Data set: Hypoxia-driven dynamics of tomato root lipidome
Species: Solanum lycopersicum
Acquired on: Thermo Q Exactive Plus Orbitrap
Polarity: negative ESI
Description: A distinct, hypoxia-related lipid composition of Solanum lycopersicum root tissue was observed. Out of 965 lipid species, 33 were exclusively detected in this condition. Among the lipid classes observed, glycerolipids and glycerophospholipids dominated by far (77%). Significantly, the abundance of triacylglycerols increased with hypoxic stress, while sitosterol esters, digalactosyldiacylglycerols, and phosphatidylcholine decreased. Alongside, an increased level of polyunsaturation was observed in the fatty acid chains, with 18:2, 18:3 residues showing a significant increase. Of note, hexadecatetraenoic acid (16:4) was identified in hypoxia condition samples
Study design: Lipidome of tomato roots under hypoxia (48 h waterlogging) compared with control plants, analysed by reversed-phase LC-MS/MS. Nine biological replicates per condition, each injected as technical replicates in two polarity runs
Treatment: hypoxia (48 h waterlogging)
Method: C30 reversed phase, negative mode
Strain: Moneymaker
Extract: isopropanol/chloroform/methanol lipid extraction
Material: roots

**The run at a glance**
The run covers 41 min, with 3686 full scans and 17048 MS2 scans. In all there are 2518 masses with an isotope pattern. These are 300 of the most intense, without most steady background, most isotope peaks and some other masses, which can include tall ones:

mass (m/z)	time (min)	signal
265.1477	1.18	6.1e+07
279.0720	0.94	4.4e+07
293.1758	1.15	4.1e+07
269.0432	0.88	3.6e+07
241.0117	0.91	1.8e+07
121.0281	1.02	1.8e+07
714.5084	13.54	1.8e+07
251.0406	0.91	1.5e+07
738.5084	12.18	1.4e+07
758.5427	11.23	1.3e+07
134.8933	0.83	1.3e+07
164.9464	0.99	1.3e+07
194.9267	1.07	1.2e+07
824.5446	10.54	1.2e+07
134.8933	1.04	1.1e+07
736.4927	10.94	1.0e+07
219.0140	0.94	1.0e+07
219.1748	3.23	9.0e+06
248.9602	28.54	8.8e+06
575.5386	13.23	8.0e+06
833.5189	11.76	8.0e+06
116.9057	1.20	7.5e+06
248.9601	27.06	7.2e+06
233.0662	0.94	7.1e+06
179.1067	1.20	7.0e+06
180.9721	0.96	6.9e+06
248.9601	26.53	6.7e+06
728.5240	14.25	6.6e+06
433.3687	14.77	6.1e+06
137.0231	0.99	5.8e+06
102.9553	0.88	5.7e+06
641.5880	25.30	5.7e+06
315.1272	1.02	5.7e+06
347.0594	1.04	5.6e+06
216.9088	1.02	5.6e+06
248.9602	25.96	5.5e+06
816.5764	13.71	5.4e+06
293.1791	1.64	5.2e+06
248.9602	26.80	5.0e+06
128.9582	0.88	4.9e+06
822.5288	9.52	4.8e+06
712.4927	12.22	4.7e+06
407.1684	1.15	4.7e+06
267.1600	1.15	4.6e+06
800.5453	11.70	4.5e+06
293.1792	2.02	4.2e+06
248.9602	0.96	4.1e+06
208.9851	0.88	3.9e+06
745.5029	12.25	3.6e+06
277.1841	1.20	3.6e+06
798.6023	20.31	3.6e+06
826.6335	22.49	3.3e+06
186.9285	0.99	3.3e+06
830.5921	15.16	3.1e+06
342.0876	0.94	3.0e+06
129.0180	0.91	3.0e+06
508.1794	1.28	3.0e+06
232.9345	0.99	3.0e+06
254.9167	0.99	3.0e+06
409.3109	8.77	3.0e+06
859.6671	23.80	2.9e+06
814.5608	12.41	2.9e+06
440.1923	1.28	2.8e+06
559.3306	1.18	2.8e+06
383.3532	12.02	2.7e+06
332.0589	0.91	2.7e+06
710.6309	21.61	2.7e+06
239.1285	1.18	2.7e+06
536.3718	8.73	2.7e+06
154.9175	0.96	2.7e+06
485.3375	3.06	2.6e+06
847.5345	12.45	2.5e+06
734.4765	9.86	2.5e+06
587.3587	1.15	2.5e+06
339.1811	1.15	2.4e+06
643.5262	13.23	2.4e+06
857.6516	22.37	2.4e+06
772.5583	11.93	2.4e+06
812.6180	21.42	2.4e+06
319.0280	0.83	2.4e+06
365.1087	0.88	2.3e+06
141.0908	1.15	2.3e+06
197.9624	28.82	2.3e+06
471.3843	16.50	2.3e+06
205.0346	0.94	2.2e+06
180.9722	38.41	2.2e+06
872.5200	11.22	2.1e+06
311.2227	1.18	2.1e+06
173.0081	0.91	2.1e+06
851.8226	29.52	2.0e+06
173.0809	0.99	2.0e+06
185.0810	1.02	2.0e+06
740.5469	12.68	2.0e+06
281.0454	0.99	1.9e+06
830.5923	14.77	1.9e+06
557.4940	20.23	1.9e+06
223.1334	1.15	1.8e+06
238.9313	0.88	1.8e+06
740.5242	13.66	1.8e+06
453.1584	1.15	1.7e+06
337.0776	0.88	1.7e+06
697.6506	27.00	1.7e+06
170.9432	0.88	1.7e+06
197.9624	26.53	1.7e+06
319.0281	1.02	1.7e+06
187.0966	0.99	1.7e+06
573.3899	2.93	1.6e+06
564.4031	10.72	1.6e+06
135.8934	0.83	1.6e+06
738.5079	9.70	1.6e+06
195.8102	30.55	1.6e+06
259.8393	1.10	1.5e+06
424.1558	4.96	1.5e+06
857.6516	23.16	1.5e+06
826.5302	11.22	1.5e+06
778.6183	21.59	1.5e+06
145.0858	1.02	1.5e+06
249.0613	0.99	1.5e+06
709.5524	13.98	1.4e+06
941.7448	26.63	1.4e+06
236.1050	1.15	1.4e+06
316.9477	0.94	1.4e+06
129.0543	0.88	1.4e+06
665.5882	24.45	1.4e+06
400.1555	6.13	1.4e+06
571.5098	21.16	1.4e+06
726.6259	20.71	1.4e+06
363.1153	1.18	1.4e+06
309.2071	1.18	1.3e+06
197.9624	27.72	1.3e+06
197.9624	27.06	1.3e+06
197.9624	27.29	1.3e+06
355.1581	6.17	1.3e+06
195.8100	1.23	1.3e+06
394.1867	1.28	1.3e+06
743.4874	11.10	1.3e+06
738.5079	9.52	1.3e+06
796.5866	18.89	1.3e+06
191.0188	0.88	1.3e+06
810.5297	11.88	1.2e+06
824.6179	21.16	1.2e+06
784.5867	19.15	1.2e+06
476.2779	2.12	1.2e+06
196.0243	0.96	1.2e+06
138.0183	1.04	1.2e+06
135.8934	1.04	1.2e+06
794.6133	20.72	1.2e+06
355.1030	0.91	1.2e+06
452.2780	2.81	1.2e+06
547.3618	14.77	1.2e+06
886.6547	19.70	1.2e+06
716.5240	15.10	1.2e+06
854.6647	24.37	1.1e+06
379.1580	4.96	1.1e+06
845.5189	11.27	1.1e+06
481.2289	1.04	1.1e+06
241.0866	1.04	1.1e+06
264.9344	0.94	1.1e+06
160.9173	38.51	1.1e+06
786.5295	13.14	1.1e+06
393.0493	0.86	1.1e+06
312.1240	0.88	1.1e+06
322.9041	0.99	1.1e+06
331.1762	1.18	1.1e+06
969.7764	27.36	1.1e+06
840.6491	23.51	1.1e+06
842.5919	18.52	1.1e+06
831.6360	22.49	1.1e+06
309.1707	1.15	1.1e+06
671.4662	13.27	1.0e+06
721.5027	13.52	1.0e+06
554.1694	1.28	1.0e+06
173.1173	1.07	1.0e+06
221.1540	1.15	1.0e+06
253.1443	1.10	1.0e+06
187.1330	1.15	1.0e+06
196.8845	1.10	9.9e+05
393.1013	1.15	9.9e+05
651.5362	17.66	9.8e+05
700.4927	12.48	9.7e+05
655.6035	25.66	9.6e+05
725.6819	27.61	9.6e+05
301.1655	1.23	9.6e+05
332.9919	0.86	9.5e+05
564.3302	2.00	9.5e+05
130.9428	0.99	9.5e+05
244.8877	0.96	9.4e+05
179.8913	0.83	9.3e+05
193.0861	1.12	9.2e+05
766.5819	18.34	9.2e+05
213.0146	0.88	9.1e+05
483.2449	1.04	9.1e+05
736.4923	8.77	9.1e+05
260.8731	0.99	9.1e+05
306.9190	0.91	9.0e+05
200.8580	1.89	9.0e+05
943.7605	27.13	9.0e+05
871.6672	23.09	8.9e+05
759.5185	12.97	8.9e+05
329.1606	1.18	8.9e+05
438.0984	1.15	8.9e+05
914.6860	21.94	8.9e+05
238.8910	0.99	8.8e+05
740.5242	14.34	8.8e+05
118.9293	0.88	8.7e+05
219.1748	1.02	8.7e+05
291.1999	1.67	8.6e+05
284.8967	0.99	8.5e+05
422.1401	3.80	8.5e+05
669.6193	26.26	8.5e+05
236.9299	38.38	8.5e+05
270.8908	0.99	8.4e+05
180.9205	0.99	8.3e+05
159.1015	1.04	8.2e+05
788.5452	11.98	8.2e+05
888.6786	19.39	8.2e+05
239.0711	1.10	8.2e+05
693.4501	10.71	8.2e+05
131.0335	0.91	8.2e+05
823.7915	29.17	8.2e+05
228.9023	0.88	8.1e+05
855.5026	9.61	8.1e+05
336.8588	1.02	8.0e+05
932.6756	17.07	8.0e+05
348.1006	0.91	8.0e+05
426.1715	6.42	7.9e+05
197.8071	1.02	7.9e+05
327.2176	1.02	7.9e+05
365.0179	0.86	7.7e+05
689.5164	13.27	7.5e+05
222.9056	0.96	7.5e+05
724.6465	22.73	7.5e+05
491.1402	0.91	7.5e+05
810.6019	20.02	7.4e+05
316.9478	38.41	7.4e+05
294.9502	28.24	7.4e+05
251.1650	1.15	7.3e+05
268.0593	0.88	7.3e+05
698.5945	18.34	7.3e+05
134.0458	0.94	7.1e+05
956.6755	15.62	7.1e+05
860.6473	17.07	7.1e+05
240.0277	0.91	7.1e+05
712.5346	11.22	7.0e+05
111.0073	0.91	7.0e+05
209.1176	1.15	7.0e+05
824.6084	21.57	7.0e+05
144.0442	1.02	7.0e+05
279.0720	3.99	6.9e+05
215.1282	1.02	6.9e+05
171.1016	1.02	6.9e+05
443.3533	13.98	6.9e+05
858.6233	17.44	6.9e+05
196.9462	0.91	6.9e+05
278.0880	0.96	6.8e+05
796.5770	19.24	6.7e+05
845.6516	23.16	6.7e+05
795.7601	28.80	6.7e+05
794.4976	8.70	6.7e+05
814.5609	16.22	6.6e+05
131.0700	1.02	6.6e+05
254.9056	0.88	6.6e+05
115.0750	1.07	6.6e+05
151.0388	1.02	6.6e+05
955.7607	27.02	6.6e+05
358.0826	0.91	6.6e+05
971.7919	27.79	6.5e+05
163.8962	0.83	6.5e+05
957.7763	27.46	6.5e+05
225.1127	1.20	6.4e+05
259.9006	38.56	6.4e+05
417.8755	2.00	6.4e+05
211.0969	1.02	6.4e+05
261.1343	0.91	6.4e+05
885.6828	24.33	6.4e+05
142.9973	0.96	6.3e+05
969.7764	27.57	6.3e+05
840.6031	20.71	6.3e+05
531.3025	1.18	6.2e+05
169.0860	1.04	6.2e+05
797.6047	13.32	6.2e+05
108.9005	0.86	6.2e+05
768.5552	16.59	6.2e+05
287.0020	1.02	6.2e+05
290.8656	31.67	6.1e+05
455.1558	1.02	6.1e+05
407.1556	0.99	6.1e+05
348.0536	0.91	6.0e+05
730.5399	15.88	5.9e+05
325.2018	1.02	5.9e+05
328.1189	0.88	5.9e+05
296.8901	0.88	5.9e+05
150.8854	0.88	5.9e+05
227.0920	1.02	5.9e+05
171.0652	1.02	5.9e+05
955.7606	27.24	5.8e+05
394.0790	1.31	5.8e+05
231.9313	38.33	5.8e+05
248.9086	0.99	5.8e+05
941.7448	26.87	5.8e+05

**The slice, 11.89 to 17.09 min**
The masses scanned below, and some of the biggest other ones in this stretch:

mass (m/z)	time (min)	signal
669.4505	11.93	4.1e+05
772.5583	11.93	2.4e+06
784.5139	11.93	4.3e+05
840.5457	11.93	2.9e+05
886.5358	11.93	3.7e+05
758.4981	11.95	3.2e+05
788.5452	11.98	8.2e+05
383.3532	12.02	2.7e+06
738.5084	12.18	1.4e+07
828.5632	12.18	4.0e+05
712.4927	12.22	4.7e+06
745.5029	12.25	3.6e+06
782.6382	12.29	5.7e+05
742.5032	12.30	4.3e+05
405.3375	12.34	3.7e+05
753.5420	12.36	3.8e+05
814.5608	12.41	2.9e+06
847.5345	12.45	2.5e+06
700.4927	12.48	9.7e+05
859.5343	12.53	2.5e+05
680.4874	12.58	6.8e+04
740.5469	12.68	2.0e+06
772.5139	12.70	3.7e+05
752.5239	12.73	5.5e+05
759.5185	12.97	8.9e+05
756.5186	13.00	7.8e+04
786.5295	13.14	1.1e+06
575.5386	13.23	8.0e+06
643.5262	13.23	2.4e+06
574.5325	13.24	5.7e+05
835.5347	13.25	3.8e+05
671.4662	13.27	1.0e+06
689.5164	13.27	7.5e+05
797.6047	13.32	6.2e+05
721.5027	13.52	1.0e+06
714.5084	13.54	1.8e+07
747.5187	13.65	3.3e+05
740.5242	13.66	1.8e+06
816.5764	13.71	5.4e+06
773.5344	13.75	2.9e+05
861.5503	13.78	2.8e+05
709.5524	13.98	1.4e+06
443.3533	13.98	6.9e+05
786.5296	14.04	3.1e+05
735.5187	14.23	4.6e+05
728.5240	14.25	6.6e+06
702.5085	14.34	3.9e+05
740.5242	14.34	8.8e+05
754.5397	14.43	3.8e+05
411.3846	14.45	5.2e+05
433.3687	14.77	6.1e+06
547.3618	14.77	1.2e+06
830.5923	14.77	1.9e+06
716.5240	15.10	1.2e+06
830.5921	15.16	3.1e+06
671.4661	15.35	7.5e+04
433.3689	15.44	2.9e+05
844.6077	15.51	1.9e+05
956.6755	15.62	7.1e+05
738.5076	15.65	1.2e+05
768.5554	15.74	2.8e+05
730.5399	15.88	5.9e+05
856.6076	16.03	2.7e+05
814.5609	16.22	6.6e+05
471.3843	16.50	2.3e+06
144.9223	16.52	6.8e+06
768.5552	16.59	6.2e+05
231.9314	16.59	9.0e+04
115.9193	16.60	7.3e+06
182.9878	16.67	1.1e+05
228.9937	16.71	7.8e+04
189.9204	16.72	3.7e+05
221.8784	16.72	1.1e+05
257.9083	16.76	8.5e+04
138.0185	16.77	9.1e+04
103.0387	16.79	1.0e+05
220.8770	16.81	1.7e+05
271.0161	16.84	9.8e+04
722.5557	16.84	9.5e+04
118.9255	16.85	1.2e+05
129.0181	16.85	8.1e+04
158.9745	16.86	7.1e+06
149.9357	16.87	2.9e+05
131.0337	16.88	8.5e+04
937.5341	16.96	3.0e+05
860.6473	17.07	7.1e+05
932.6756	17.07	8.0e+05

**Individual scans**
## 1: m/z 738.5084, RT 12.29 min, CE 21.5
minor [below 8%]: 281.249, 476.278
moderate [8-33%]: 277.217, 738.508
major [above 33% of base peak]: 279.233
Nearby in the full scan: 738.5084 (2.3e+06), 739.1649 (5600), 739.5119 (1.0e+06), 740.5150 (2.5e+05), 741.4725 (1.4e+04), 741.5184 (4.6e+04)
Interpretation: Fragment formulas: 476.278 C23H43NO7P-, 281.249 C18H33O2-, 279.233 C18H31O2-, 277.217 C18H29O2-. Level 3: PE 18:2_18:2 | C41H74NO8P | [M-H]-.

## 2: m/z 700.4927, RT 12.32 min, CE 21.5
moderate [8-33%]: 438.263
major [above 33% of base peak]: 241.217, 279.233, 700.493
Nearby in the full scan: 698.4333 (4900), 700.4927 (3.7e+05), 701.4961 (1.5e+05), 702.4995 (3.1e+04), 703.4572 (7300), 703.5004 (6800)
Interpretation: Peaks explained: 438.263 C20H41NO7P-, 279.233 C18H31O2-, 241.217 C15H29O2-. Level 3: PE 15:0_18:2 | C38H72NO8P | [M-H]-.

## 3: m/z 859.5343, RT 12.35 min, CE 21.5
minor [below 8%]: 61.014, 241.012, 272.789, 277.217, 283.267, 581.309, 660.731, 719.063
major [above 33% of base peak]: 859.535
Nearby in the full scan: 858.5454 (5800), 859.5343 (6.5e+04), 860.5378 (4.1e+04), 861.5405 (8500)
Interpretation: Peaks explained: 581.309 C27H50O11P-, 277.217 C18H29O2-, 241.012 C6H10O8P-. [M-H]- of PI 36:3, C45H81O13P. (p = 0.94)

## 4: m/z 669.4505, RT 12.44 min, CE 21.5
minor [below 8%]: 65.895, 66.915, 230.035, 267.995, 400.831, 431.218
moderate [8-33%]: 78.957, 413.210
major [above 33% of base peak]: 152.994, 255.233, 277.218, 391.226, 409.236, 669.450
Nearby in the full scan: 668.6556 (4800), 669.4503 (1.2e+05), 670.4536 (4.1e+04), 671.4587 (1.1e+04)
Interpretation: Peaks explained: 391.226 C19H36O6P-, 255.233 C16H31O2-. Ion formula C37H66O8P-; adduct and structure open. (p = 1.00) Likely class: Glycerophospholipids.

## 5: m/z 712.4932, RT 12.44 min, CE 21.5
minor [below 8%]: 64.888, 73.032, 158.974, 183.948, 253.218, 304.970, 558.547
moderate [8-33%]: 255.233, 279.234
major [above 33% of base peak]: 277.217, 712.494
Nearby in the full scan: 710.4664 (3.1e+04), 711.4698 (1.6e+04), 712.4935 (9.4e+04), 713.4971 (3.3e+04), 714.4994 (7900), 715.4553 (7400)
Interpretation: Fragments: 279.234 C18H31O2-, 277.217 C18H29O2-, 255.233 C16H31O2-. Likely formula C39H72NO8P ([M-H]-, ion C39H71NO8P-). (p = 0.99) Likely class: Glycerophospholipids.

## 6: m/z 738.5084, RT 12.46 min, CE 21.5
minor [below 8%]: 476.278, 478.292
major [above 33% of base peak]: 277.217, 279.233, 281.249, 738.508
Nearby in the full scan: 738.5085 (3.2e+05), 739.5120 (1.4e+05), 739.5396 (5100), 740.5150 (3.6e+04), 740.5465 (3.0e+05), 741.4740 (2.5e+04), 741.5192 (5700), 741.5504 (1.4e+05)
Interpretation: Fragments: 476.278 C23H43NO7P-, 281.249 C18H33O2-, 279.233 C18H31O2-, 277.217 C18H29O2-. Level 3: PE 36:4 | C41H74NO8P | [M-H]-.

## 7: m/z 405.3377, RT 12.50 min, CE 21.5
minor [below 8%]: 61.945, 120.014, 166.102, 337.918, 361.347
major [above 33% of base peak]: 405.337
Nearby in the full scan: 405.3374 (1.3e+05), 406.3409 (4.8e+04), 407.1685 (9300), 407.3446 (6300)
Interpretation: Ion formula C26H45O3-; adduct and structure open. (p = 0.97)

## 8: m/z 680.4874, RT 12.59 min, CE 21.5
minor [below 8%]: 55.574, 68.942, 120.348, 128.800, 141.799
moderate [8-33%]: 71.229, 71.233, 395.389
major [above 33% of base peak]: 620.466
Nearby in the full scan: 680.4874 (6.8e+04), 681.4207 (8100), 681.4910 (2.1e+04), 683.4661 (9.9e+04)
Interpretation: Neutral losses: C2H4O2 to 620.466. Fragment formulas: 620.466 C33H67NO7P-, 395.389 C26H51O2-. Ion formula C35H71NO9P-; adduct and structure open. (p = 0.96)

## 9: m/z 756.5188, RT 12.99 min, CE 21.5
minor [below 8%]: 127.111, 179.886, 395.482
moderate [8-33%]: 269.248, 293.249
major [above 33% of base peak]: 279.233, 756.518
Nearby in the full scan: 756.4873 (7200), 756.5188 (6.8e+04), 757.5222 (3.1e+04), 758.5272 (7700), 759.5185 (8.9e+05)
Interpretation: Peaks explained: 279.233 C18H31O2-, 269.248 C17H33O2-. Likely formula C41H76NO9P ([M-H]-, ion C41H75NO9P-). (p = 0.71)

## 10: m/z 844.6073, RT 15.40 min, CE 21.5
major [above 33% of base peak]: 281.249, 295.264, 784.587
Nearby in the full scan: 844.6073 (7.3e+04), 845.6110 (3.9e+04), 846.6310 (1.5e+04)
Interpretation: Assigned product ions: 784.587 C44H83NO8P-, 295.264 C19H35O2-, 281.249 C18H33O2-. Likely formula C45H86NO8P ([M+HCOO]-, ion C46H87NO10P-). (p = 1.00) Likely class: Glycerophospholipids.

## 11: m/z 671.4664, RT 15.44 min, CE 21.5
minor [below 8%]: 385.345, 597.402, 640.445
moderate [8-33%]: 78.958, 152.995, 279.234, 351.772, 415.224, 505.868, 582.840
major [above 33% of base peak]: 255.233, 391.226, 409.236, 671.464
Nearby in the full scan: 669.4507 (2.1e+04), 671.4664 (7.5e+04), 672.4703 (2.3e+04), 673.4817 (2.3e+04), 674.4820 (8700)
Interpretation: Lipid: PA 16:0_18:2 (C37H69O8P, [M-H]-).

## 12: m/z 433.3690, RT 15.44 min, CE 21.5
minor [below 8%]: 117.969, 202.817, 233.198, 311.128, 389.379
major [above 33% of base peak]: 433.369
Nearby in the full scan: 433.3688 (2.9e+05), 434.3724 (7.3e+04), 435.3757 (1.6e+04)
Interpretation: Ion formula C28H49O3-; adduct and structure open. (p = 0.98)

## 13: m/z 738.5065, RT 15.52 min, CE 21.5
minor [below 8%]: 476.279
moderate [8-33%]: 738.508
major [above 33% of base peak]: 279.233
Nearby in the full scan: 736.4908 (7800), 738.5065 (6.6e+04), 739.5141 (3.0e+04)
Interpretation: Fragments: 476.279 C23H43NO7P-, 279.233 C18H31O2-. Likely formula C41H74NO8P ([M-H]-, ion C41H73NO8P-). (p = 0.97) Likely class: Glycerophospholipids.

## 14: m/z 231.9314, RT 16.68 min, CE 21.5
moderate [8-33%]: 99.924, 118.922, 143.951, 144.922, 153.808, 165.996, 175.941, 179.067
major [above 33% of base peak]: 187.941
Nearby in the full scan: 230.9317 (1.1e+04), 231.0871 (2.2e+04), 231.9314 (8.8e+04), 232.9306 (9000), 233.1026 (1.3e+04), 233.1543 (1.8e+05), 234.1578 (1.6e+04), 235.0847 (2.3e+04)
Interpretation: Reads as inorganic or metal-containing ion. (p = 0.80)

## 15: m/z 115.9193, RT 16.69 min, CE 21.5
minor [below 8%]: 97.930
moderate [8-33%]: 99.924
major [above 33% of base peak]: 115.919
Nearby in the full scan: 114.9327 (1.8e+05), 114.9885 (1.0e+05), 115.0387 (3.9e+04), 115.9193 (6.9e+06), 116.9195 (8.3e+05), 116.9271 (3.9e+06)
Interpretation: Reads as inorganic or metal-containing ion. This scan alone may not settle the call. (p = 0.78)

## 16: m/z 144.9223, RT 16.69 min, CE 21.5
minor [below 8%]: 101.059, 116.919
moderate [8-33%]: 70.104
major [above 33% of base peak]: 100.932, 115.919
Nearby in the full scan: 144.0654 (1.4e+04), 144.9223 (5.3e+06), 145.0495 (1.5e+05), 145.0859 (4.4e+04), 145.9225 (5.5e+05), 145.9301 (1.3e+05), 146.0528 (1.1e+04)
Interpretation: Reads as inorganic or metal-containing ion. (p = 0.80)

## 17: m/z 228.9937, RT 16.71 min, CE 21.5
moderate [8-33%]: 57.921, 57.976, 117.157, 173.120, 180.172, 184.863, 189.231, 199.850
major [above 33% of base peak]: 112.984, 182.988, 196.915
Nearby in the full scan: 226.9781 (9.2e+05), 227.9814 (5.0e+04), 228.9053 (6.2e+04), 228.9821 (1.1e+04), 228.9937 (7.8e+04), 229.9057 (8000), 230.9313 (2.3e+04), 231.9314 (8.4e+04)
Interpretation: Reads as inorganic or metal-containing ion. (p = 0.80)

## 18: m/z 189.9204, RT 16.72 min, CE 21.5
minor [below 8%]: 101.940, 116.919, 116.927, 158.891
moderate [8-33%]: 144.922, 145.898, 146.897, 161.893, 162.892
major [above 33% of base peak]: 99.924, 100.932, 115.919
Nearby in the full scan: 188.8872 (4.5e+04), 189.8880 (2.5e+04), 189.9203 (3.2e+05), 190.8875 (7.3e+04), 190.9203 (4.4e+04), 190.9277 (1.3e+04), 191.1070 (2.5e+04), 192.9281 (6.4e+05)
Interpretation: Reads as inorganic or metal-containing ion. (p = 0.80)

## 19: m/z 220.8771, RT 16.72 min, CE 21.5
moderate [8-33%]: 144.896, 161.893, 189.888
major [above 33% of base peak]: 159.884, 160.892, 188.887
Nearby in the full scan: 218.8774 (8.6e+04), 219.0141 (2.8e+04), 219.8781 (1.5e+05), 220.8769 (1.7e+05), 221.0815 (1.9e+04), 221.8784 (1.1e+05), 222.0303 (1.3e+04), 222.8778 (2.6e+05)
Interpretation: Reads as inorganic or metal-containing ion. (p = 0.80)

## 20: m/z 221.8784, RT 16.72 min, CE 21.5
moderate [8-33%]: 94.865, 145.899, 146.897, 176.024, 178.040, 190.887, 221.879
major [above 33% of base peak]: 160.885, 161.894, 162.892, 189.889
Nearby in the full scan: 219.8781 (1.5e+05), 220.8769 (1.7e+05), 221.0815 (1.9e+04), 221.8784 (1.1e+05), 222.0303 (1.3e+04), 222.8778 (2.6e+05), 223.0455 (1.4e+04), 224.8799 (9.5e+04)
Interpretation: Reads as inorganic or metal-containing ion. (p = 0.80)

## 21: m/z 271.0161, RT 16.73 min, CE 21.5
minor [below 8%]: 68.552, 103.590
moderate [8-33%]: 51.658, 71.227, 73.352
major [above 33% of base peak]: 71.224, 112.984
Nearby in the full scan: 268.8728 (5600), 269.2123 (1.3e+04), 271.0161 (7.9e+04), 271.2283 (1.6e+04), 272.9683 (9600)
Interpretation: Reads as inorganic or metal-containing ion. This scan alone may not settle the call. (p = 0.78)

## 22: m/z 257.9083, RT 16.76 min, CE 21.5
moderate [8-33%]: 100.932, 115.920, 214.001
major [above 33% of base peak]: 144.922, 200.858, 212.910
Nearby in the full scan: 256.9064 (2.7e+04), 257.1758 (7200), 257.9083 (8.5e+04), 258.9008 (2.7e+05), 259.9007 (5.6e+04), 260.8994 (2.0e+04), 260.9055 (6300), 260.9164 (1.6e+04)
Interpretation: Reads as inorganic or metal-containing ion. (p = 0.80)

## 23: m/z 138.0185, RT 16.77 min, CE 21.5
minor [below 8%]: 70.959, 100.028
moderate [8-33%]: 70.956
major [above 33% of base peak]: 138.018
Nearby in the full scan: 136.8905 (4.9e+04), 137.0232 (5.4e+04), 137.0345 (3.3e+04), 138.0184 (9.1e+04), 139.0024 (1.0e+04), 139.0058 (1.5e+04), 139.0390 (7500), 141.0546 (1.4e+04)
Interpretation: Reads as inorganic or metal-containing ion. (p = 0.80)

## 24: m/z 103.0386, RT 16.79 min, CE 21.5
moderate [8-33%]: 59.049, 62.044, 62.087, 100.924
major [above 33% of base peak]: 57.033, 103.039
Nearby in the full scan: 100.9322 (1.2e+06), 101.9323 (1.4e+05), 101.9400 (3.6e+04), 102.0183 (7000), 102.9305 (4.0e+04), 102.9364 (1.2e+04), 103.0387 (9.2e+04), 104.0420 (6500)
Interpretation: Neutral losses: CO2 to 59.049, CH2O2 to 57.033.

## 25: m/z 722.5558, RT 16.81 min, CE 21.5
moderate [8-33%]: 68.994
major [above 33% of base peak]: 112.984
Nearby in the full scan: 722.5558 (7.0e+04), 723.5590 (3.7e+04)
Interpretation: Best ion formula, uncertain: C40H77NNaO8-. Another ion of the same compound would help confirm this.

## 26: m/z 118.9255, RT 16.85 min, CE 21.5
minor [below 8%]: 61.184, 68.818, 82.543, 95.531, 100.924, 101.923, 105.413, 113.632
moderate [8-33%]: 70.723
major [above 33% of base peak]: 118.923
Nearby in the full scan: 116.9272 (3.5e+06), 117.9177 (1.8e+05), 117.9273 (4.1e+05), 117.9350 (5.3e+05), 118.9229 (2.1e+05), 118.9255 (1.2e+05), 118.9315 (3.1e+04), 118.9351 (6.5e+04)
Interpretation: Reads as inorganic or metal-containing ion. This scan alone may not settle the call. (p = 0.78) The spectrum may be mixed.

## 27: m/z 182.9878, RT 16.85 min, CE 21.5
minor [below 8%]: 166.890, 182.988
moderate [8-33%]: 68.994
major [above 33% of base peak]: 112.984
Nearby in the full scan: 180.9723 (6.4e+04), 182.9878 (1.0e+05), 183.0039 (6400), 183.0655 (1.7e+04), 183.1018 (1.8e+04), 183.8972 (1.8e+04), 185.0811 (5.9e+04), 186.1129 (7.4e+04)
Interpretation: Reads as inorganic or metal-containing ion. (p = 0.80)

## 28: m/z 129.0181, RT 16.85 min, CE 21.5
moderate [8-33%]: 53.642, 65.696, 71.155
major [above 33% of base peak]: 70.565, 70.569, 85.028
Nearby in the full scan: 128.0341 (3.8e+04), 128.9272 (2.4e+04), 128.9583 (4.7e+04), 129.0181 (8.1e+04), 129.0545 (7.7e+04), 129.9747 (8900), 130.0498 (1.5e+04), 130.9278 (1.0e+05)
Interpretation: Reads as inorganic or metal-containing ion. This scan alone may not settle the call. (p = 0.78) The spectrum may be mixed.

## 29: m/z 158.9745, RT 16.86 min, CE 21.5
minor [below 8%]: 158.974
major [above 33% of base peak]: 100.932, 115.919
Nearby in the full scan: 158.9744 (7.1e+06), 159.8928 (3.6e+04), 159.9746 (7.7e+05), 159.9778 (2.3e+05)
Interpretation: Reads as inorganic or metal-containing ion. (p = 0.80)

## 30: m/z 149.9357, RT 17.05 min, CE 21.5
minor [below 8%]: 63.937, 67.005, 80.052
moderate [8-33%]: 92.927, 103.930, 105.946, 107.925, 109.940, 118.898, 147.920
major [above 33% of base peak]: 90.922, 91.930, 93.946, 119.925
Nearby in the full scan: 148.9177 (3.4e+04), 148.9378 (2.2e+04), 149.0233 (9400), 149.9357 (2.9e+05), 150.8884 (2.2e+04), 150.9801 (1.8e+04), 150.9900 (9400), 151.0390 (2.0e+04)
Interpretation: Reads as inorganic or metal-containing ion. (p = 0.80)

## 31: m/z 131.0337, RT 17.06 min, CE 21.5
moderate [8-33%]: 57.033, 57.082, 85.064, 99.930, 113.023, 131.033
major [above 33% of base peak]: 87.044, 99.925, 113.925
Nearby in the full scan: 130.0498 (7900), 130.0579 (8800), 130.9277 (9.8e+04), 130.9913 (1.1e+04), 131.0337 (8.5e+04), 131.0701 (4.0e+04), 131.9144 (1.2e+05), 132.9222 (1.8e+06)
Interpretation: Neutral losses: CO2 to 87.044. The spectrum may be mixed.

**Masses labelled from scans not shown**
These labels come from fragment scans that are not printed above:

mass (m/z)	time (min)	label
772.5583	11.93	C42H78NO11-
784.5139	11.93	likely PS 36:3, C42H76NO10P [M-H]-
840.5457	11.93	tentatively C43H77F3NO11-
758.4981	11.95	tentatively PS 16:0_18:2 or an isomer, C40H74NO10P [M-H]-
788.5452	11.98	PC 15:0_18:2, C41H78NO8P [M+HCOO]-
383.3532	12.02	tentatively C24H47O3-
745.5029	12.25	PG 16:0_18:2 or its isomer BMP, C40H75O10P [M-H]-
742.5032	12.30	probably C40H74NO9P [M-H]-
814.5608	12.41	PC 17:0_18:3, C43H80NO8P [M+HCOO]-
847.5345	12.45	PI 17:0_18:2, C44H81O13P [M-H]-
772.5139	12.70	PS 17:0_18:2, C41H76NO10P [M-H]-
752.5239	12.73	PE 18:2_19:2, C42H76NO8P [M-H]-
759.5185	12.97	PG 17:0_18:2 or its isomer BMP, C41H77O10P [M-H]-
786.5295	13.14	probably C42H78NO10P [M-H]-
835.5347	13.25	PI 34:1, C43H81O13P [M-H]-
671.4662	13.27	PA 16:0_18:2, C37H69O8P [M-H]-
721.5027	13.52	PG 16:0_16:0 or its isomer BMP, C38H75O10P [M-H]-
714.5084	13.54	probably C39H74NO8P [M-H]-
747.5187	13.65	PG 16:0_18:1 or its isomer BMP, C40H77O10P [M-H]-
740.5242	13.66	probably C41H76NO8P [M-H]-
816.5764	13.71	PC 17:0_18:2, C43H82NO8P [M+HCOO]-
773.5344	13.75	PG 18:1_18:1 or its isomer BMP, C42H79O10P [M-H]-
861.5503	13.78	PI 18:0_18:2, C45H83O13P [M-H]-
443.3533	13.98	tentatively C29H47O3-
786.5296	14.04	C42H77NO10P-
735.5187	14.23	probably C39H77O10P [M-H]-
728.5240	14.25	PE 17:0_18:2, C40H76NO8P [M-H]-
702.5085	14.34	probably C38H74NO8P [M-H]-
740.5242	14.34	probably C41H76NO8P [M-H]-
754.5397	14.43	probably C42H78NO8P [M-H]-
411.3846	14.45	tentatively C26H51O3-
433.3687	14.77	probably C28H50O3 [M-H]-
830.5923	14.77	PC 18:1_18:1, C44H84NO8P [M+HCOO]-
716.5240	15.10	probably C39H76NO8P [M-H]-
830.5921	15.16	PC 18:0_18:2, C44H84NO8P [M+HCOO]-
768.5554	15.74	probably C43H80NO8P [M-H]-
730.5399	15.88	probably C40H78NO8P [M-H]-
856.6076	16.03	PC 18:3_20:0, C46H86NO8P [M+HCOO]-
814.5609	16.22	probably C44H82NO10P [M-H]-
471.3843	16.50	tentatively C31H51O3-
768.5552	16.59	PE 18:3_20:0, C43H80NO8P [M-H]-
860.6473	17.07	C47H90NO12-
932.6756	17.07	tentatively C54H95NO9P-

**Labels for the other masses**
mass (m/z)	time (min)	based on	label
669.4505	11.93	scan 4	C37H66O8P-
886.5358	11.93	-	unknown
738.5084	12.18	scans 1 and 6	PE 18:2_18:2, C41H74NO8P [M-H]-
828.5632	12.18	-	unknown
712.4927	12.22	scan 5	probably C39H72NO8P [M-H]-
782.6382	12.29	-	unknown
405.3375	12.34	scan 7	C26H45O3-
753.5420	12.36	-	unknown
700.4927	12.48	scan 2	PE 15:0_18:2, C38H72NO8P [M-H]-
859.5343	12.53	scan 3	PI 36:3, C45H81O13P [M-H]-
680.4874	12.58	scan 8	C35H71NO9P-
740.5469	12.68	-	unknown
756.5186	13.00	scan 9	probably C41H76NO9P [M-H]-
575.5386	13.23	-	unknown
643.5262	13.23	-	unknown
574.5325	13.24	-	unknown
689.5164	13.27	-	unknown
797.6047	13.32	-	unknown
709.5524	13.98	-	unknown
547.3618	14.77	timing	probably [M+CF3COO]- of the molecule that gives 433.3687 (C28H50O3)
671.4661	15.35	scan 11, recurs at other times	PA 16:0_18:2, C37H69O8P [M-H]- (perhaps background, or a peak's tail)
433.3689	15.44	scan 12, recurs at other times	C28H49O3- (perhaps background, or a peak's tail)
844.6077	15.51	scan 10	probably C45H86NO8P [M+HCOO]-
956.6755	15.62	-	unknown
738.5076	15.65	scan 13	probably C41H74NO8P [M-H]-
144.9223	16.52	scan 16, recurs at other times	probably an inorganic or metal-containing ion (perhaps background, or a peak's tail)
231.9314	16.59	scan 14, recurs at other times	probably an inorganic or metal-containing ion (perhaps background, or a peak's tail)
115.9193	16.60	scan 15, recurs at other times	probably an inorganic or metal-containing ion (perhaps background, or a peak's tail)
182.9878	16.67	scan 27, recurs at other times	probably an inorganic or metal-containing ion (perhaps background, or a peak's tail)
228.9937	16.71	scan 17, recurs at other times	probably an inorganic or metal-containing ion (perhaps background, or a peak's tail)
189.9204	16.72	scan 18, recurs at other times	probably an inorganic or metal-containing ion (perhaps background, or a peak's tail)
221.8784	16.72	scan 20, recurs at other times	probably an inorganic or metal-containing ion (perhaps background, or a peak's tail)
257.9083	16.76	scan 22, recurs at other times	probably an inorganic or metal-containing ion (perhaps background, or a peak's tail)
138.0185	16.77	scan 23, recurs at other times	probably an inorganic or metal-containing ion (perhaps background, or a peak's tail)
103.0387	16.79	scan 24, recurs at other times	unknown (perhaps background, or a peak's tail)
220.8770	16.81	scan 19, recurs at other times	probably an inorganic or metal-containing ion (perhaps background, or a peak's tail)
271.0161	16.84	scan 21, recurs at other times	probably an inorganic or metal-containing ion (perhaps background, or a peak's tail)
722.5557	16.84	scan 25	tentatively C40H77NNaO8-
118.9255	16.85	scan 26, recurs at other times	probably an inorganic or metal-containing ion (perhaps background, or a peak's tail)
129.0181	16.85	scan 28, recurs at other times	probably an inorganic or metal-containing ion (perhaps background, or a peak's tail)
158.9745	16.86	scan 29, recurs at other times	probably an inorganic or metal-containing ion (perhaps background, or a peak's tail)
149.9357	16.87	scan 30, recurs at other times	probably an inorganic or metal-containing ion (perhaps background, or a peak's tail)
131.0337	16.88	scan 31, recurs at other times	unknown (perhaps background, or a peak's tail)
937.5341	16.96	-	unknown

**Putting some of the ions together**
- At 14.77 min, 2 masses probably come from one molecule, C28H50O3: 433.3687 [M-H]- and 547.3618 [M+CF3COO]-.